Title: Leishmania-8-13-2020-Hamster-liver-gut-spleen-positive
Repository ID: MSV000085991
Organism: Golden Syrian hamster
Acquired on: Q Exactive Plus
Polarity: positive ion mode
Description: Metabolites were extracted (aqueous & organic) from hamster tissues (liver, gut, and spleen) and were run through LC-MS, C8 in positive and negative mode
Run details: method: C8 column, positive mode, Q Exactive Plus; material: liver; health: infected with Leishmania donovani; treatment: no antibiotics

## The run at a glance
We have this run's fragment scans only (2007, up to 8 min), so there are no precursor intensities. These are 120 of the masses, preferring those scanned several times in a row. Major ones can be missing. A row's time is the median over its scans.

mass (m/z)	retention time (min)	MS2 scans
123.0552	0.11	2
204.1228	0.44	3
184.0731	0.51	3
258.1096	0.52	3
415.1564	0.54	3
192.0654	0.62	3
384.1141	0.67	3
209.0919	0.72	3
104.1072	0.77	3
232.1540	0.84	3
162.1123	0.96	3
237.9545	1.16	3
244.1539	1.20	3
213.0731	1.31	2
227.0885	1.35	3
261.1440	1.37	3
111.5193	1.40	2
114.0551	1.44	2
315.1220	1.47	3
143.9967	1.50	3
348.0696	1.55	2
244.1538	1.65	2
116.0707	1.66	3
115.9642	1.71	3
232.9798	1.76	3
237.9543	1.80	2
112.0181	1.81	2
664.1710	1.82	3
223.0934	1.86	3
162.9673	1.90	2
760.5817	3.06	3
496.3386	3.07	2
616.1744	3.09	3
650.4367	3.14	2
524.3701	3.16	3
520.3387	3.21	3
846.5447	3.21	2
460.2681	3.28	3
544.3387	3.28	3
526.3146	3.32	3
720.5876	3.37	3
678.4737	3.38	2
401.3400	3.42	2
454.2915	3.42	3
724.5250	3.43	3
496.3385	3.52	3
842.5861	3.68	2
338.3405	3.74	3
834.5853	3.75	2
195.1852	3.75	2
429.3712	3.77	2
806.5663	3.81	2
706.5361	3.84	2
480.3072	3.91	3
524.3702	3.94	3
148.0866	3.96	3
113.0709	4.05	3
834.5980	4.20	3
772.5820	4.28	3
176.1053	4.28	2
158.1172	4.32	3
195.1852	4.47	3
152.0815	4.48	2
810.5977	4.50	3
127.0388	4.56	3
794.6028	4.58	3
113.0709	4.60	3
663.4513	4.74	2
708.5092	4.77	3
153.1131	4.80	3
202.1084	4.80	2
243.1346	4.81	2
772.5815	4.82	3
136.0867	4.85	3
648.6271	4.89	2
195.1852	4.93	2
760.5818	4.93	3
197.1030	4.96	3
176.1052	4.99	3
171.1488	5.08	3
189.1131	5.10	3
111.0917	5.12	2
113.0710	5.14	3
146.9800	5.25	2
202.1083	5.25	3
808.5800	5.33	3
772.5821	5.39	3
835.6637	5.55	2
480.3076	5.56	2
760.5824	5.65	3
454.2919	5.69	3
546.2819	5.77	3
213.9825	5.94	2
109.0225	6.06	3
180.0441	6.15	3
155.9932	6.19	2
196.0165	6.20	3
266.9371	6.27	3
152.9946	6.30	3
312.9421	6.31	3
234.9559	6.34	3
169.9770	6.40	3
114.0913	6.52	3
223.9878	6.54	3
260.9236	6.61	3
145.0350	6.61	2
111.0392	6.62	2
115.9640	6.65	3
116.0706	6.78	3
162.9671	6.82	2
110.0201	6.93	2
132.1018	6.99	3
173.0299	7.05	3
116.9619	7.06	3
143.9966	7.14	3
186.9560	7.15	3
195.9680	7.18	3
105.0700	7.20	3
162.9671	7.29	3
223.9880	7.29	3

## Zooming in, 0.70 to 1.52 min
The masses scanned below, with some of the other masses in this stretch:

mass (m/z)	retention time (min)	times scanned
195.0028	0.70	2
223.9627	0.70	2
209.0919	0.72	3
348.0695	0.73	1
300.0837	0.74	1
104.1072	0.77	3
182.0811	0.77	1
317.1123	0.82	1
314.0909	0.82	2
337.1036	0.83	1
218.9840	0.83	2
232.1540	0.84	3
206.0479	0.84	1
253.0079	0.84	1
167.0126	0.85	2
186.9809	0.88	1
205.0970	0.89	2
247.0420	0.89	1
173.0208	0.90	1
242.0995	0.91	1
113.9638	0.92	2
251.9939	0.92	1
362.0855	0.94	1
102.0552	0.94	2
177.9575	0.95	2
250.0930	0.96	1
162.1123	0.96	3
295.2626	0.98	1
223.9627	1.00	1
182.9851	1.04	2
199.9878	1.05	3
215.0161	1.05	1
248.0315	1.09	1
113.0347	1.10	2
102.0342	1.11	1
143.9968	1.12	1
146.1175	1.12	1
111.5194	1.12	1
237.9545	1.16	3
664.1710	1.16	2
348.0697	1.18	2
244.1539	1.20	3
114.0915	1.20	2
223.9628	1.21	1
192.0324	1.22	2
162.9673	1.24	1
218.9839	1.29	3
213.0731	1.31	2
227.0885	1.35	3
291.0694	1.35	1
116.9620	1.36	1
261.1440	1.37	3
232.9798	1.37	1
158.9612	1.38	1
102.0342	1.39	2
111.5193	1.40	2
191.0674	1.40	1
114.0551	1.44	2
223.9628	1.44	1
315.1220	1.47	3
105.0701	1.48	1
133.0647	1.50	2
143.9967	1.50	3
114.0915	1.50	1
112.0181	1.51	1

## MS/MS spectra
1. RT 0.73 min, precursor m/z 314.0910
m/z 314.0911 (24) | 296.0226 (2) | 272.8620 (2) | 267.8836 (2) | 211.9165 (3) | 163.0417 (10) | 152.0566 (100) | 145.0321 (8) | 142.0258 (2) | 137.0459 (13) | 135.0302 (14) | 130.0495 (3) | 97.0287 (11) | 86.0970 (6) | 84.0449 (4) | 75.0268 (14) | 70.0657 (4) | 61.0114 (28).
Tentatively CSCC1OC(n2cnc3c(=O)[nH]c(N)nc32)C(O)C1O (C11H15N5O4S, [M+H]+). Class: 5'-deoxyribonucleosides.
Fragment ions: 314.0911: C11H16N5O4S+ (precursor); 152.0566: C5H6N5O+; 145.0321: C6H9O2S+; 137.0459: C5H5N4O+; 135.0302: C5H3N4O+; 97.0287: C5H5O2+; 86.0970: C5H12N+; 75.0268: C3H7S+; 61.0114: C2H5S+
Possible structures for C11H15N5O4S [M+H]+ (probability): CSCC1OC(n2cnc3c(=O)[nH]c(N)nc32)C(O)C1O (0.51); CSCC1OC(n2c(=O)[nH]c3c(N)ncnc32)C(O)C1O (0.04); something else (0.45)

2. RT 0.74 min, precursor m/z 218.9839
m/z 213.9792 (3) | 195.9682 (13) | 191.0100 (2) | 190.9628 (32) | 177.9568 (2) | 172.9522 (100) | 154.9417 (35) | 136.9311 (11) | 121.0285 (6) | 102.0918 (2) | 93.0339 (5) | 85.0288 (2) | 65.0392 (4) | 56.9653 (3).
Likely inorganic or metal-containing ion.

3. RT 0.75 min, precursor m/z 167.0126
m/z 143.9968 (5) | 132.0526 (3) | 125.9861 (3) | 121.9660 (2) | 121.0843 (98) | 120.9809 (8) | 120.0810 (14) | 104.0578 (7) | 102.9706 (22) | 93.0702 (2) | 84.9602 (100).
Likely inorganic or metal-containing ion. A better scan would help confirm this.

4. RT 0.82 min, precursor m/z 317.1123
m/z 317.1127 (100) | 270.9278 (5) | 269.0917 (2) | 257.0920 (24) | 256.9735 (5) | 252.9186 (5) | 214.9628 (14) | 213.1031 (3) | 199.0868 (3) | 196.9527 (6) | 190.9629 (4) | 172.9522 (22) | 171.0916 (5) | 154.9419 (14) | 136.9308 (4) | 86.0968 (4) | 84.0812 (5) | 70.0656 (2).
Losses from the precursor: C2H4O2 to 257.0920. Fragments with one fitting formula: 171.0916 C11H11N2+, 86.0968 C5H12N+, 84.0812 C5H10N+, 70.0656 C4H8N+.

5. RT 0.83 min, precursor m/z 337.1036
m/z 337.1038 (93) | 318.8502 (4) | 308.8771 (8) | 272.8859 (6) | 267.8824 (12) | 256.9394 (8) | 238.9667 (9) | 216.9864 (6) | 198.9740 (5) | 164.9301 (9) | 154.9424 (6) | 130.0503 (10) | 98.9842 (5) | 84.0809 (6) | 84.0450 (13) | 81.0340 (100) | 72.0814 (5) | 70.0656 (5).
Likely Diethylene glycol dibenzoate, O=C(OCCOCCOC(=O)c1ccccc1)c1ccccc1 (C18H18O5, [M+Na]+). Class: Benzene and substituted derivatives. Another ion of the same compound would help confirm this.
Fragment ions: 337.1038: C18H18NaO5+ (precursor); 81.0340: C5H5O+

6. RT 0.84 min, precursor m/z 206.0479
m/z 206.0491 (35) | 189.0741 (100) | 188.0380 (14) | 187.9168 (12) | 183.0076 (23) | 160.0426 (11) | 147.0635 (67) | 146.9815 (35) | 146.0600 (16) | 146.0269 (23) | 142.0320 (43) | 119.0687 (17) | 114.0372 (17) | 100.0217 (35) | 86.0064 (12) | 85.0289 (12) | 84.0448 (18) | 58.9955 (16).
Tentative composition C7H12NO4S+. This spectrum alone may not be enough to confirm it. Much of the strong signal is not assigned to this ion.

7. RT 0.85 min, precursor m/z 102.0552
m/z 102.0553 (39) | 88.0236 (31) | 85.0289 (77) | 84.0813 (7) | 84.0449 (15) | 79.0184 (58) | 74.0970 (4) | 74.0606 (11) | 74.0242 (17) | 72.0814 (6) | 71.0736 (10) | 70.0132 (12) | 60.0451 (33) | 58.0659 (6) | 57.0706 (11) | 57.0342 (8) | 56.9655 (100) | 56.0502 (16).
Tentative composition C4H8NO2+.

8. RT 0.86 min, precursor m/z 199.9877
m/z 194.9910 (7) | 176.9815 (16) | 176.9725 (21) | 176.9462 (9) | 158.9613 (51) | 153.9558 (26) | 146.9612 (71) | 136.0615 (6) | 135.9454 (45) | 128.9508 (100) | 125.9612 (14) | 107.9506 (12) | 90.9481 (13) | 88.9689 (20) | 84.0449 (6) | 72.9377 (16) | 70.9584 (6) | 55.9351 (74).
Likely inorganic or metal-containing ion.

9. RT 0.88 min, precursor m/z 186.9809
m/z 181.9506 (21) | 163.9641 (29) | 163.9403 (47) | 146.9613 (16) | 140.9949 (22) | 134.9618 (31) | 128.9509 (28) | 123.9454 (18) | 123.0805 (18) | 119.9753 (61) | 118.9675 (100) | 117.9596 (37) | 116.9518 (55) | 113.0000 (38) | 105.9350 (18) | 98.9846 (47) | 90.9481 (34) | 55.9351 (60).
Likely inorganic or metal-containing ion.

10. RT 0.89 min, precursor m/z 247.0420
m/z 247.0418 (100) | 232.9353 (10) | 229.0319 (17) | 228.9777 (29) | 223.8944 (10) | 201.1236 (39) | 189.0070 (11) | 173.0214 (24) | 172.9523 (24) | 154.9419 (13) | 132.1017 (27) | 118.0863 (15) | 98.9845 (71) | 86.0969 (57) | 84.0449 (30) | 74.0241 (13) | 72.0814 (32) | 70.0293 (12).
Losses from the precursor: H2O to 229.0319.

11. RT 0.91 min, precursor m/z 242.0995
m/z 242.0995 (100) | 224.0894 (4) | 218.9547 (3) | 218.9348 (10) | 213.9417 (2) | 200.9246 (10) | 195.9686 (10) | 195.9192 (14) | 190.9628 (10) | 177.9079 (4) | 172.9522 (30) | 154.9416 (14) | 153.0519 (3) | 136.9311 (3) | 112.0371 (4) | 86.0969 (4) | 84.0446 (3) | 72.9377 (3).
Composition C9H17NNaO5+; not identified further.

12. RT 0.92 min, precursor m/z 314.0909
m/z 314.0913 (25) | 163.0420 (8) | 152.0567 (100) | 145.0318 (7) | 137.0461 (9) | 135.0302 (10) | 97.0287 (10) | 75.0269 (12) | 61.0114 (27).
Tentatively CSCC1OC(n2cnc3c(=O)[nH]c(N)nc32)C(O)C1O (C11H15N5O4S, [M+H]+).
Fragment ions: 314.0913: C11H16N5O4S+ (precursor); 163.0420: C6H11O3S+; 152.0567: C5H6N5O+; 145.0318: C6H9O2S+; 137.0461: C5H5N4O+; 135.0302: C5H3N4O+; 97.0287: C5H5O2+; 75.0269: C3H7S+; 61.0114: C2H5S+
Possible structures for C11H15N5O4S [M+H]+ (probability): CSCC1OC(n2cnc3c(=O)[nH]c(N)nc32)C(O)C1O (0.52); CSCC1OC(n2c(=O)[nH]c3c(N)ncnc32)C(O)C1O (0.04); something else (0.44)

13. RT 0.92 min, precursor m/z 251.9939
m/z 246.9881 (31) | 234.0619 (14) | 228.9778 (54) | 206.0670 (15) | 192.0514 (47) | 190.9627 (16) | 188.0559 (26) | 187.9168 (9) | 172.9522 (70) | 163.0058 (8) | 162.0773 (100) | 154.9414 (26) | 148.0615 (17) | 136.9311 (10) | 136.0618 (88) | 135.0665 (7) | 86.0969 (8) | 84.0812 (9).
No annotation.

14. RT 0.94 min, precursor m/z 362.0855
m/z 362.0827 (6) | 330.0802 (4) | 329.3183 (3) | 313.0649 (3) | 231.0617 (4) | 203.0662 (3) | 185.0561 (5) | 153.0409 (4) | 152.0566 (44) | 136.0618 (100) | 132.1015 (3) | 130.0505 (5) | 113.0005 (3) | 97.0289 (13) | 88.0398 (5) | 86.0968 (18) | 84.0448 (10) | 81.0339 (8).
Tentative composition C11H17N5O7P+.
Fragment ions: 362.0827: C11H17N5O7P+ (precursor); 185.0561: C7H9N2O4+; 153.0409: C5H5N4O2+; 136.0618: C5H6N5+; 130.0505: C5H8NO3+; 97.0289: C5H5O2+; 88.0398: C3H6NO2+; 86.0968: C5H12N+; 84.0448: C4H6NO+; 81.0339: C5H5O+

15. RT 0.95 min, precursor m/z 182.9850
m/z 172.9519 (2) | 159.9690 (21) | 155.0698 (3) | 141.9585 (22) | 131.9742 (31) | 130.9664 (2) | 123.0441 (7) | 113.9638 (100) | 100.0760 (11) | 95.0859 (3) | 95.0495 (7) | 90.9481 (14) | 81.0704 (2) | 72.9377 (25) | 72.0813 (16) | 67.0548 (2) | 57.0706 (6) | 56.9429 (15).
Likely inorganic or metal-containing ion.

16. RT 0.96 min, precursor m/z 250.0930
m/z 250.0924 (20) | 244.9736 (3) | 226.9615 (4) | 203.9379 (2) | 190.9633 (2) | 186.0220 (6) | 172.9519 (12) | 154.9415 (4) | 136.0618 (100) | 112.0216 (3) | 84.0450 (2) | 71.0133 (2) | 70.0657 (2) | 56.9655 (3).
Tentative composition C10H12N5O3+. Another ion of the same compound would help confirm this.
Fragment ions: 250.0924: C10H12N5O3+ (precursor); 136.0618: C5H6N5+

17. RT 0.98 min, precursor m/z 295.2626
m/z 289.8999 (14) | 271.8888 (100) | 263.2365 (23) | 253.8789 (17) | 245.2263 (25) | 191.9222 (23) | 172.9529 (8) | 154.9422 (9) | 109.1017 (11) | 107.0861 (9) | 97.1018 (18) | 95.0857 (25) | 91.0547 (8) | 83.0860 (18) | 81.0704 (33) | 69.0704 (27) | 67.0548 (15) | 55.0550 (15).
Composition C19H35O2+; not identified further.
Fragment ions: 263.2365: C18H31O+; 245.2263: C18H29+; 109.1017: C8H13+; 107.0861: C8H11+; 97.1018: C7H13+; 95.0857: C7H11+; 91.0547: C7H7+; 83.0860: C6H11+; 81.0704: C6H9+; 69.0704: C5H9+; 67.0548: C5H7+; 55.0550: C4H7+

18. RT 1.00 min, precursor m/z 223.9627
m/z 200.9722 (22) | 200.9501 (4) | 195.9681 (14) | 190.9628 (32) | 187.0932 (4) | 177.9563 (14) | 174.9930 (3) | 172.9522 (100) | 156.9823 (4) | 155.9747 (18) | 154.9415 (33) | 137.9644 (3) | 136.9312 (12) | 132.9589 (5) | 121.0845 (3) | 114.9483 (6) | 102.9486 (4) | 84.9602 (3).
Likely inorganic or metal-containing ion.

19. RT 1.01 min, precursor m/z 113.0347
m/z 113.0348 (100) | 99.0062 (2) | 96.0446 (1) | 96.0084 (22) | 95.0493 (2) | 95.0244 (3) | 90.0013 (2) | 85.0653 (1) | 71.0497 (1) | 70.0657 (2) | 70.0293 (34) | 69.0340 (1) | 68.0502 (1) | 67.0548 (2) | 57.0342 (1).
Tentatively Uracil, O=c1cc[nH]c(=O)[nH]1 (C4H4N2O2, [M+H]+).
Fragment ions: 113.0348: C4H5N2O2+ (precursor); 96.0084: C4H2NO2+; 95.0244: C4H3N2O+; 70.0293: C3H4NO+
Possible structures for C4H4N2O2 [M+H]+ (probability): Uracil, O=c1cc[nH]c(=O)[nH]1 (0.66); something else (0.34)

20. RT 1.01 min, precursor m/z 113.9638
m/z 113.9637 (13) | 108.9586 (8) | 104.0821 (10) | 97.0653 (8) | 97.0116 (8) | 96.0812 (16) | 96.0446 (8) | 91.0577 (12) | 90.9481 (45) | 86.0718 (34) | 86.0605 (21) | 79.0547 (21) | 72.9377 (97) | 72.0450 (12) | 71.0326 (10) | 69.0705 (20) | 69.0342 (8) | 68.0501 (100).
Probably not a sample metabolite as such: iron adduct ion, FeC2H4NO+.

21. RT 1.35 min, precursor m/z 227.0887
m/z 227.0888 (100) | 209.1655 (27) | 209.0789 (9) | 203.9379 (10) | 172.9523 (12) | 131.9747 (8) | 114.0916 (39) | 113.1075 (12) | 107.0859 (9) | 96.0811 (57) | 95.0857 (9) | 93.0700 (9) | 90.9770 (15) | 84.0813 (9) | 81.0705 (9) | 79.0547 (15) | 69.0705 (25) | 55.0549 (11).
Losses from the precursor: H2O to 209.0789. Fragments with one fitting formula: 95.0857 C7H11+, 81.0705 C6H9+, 69.0705 C5H9+, 55.0549 C4H7+.

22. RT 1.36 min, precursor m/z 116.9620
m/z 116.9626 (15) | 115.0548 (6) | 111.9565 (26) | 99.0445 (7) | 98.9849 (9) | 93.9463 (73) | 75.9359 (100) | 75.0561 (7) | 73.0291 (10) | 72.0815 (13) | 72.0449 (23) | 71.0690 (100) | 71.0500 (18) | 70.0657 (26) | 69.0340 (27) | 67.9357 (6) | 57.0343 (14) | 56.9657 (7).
Unassigned.

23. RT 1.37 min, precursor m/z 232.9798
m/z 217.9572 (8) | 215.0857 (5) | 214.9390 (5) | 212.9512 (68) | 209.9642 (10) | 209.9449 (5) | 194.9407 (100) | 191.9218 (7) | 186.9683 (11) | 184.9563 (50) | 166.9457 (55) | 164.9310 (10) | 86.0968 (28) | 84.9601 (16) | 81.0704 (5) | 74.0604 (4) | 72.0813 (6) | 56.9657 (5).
Likely inorganic or metal-containing ion.

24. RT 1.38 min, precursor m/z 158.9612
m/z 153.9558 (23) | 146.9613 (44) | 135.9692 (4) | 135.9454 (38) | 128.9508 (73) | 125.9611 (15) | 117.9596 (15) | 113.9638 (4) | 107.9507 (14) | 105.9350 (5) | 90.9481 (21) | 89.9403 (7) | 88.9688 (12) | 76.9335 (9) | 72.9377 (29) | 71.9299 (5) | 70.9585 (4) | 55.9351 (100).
Likely inorganic or metal-containing ion.

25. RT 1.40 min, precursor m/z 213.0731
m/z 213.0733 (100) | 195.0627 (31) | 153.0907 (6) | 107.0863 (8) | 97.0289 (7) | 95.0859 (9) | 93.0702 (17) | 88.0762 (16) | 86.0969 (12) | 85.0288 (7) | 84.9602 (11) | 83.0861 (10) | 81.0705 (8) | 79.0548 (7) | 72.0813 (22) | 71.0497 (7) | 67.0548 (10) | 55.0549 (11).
Losses from the precursor: H2O to 195.0627. Fragments with one fitting formula: 85.0288 C4H5O2+, 83.0861 C6H11+, 81.0705 C6H9+, 71.0497 C4H7O+, 67.0548 C5H7+, 55.0549 C4H7+.

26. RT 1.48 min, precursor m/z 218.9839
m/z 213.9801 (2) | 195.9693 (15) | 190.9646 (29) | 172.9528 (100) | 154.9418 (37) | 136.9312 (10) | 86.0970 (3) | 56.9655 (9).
Likely inorganic or metal-containing ion.

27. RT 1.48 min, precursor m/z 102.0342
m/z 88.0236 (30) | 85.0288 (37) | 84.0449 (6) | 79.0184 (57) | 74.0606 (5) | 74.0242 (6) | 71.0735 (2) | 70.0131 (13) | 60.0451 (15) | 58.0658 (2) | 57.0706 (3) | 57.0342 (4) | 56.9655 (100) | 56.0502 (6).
No confident match or formula.

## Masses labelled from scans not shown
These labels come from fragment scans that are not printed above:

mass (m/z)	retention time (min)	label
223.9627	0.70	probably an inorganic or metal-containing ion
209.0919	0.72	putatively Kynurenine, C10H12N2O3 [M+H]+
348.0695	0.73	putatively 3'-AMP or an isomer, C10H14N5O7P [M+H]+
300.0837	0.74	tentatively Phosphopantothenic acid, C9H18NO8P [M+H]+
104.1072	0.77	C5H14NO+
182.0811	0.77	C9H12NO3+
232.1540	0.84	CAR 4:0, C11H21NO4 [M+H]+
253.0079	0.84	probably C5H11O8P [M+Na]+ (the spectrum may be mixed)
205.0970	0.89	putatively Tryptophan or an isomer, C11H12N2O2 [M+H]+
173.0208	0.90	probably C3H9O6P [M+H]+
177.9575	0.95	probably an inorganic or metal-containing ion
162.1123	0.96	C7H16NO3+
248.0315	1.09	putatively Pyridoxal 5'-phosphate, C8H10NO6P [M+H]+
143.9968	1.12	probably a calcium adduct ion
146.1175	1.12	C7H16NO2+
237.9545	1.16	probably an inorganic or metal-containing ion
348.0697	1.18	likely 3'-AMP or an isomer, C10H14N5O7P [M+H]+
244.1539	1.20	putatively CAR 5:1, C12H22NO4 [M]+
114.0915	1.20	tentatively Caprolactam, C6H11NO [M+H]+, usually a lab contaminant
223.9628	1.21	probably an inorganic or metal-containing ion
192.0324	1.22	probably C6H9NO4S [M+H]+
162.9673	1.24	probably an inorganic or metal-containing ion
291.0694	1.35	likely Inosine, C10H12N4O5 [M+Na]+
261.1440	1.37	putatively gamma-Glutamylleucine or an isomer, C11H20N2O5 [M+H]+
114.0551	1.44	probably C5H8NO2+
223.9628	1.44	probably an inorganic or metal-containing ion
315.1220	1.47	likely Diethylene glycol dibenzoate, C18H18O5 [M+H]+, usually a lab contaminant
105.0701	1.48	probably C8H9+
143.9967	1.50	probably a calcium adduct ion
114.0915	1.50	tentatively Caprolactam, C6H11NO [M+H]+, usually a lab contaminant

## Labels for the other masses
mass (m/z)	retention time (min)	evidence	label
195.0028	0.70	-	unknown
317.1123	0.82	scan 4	unknown
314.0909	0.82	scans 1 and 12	tentatively CSCC1OC(n2cnc3c(=O)[nH]c(N)nc32)C(O)C1O, C11H15N5O4S [M+H]+
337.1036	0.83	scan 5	likely Diethylene glycol dibenzoate, C18H18O5 [M+Na]+, usually a lab contaminant
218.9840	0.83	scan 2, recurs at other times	probably an inorganic or metal-containing ion (perhaps background, or a peak's tail)
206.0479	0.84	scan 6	tentatively C7H12NO4S+ (the spectrum may be mixed)
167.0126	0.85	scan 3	probably an inorganic or metal-containing ion
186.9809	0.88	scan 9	probably an inorganic or metal-containing ion
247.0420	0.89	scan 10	unknown
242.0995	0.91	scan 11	probably C9H17NNaO5+
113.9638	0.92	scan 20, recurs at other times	probably an iron adduct ion (perhaps background, or a peak's tail)
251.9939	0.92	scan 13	unknown
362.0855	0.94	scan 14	tentatively C11H17N5O7P+
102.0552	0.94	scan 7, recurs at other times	tentatively C4H8NO2+ (perhaps background, or a peak's tail)
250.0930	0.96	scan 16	tentatively C10H12N5O3+
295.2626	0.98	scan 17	C19H35O2+
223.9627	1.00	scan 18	probably an inorganic or metal-containing ion
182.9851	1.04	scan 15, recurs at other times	probably an inorganic or metal-containing ion (perhaps background, or a peak's tail)
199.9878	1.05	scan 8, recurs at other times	probably an inorganic or metal-containing ion (perhaps background, or a peak's tail)
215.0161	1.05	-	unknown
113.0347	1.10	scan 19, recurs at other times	tentatively Uracil, C4H4N2O2 [M+H]+ (perhaps background, or a peak's tail)
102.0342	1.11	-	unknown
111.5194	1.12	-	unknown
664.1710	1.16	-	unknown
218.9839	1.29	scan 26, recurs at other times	probably an inorganic or metal-containing ion (perhaps background, or a peak's tail)
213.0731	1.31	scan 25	unknown
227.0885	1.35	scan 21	unknown
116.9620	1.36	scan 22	unknown
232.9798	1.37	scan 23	probably an inorganic or metal-containing ion
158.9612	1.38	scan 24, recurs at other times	probably an inorganic or metal-containing ion (perhaps background, or a peak's tail)
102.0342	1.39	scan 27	unknown
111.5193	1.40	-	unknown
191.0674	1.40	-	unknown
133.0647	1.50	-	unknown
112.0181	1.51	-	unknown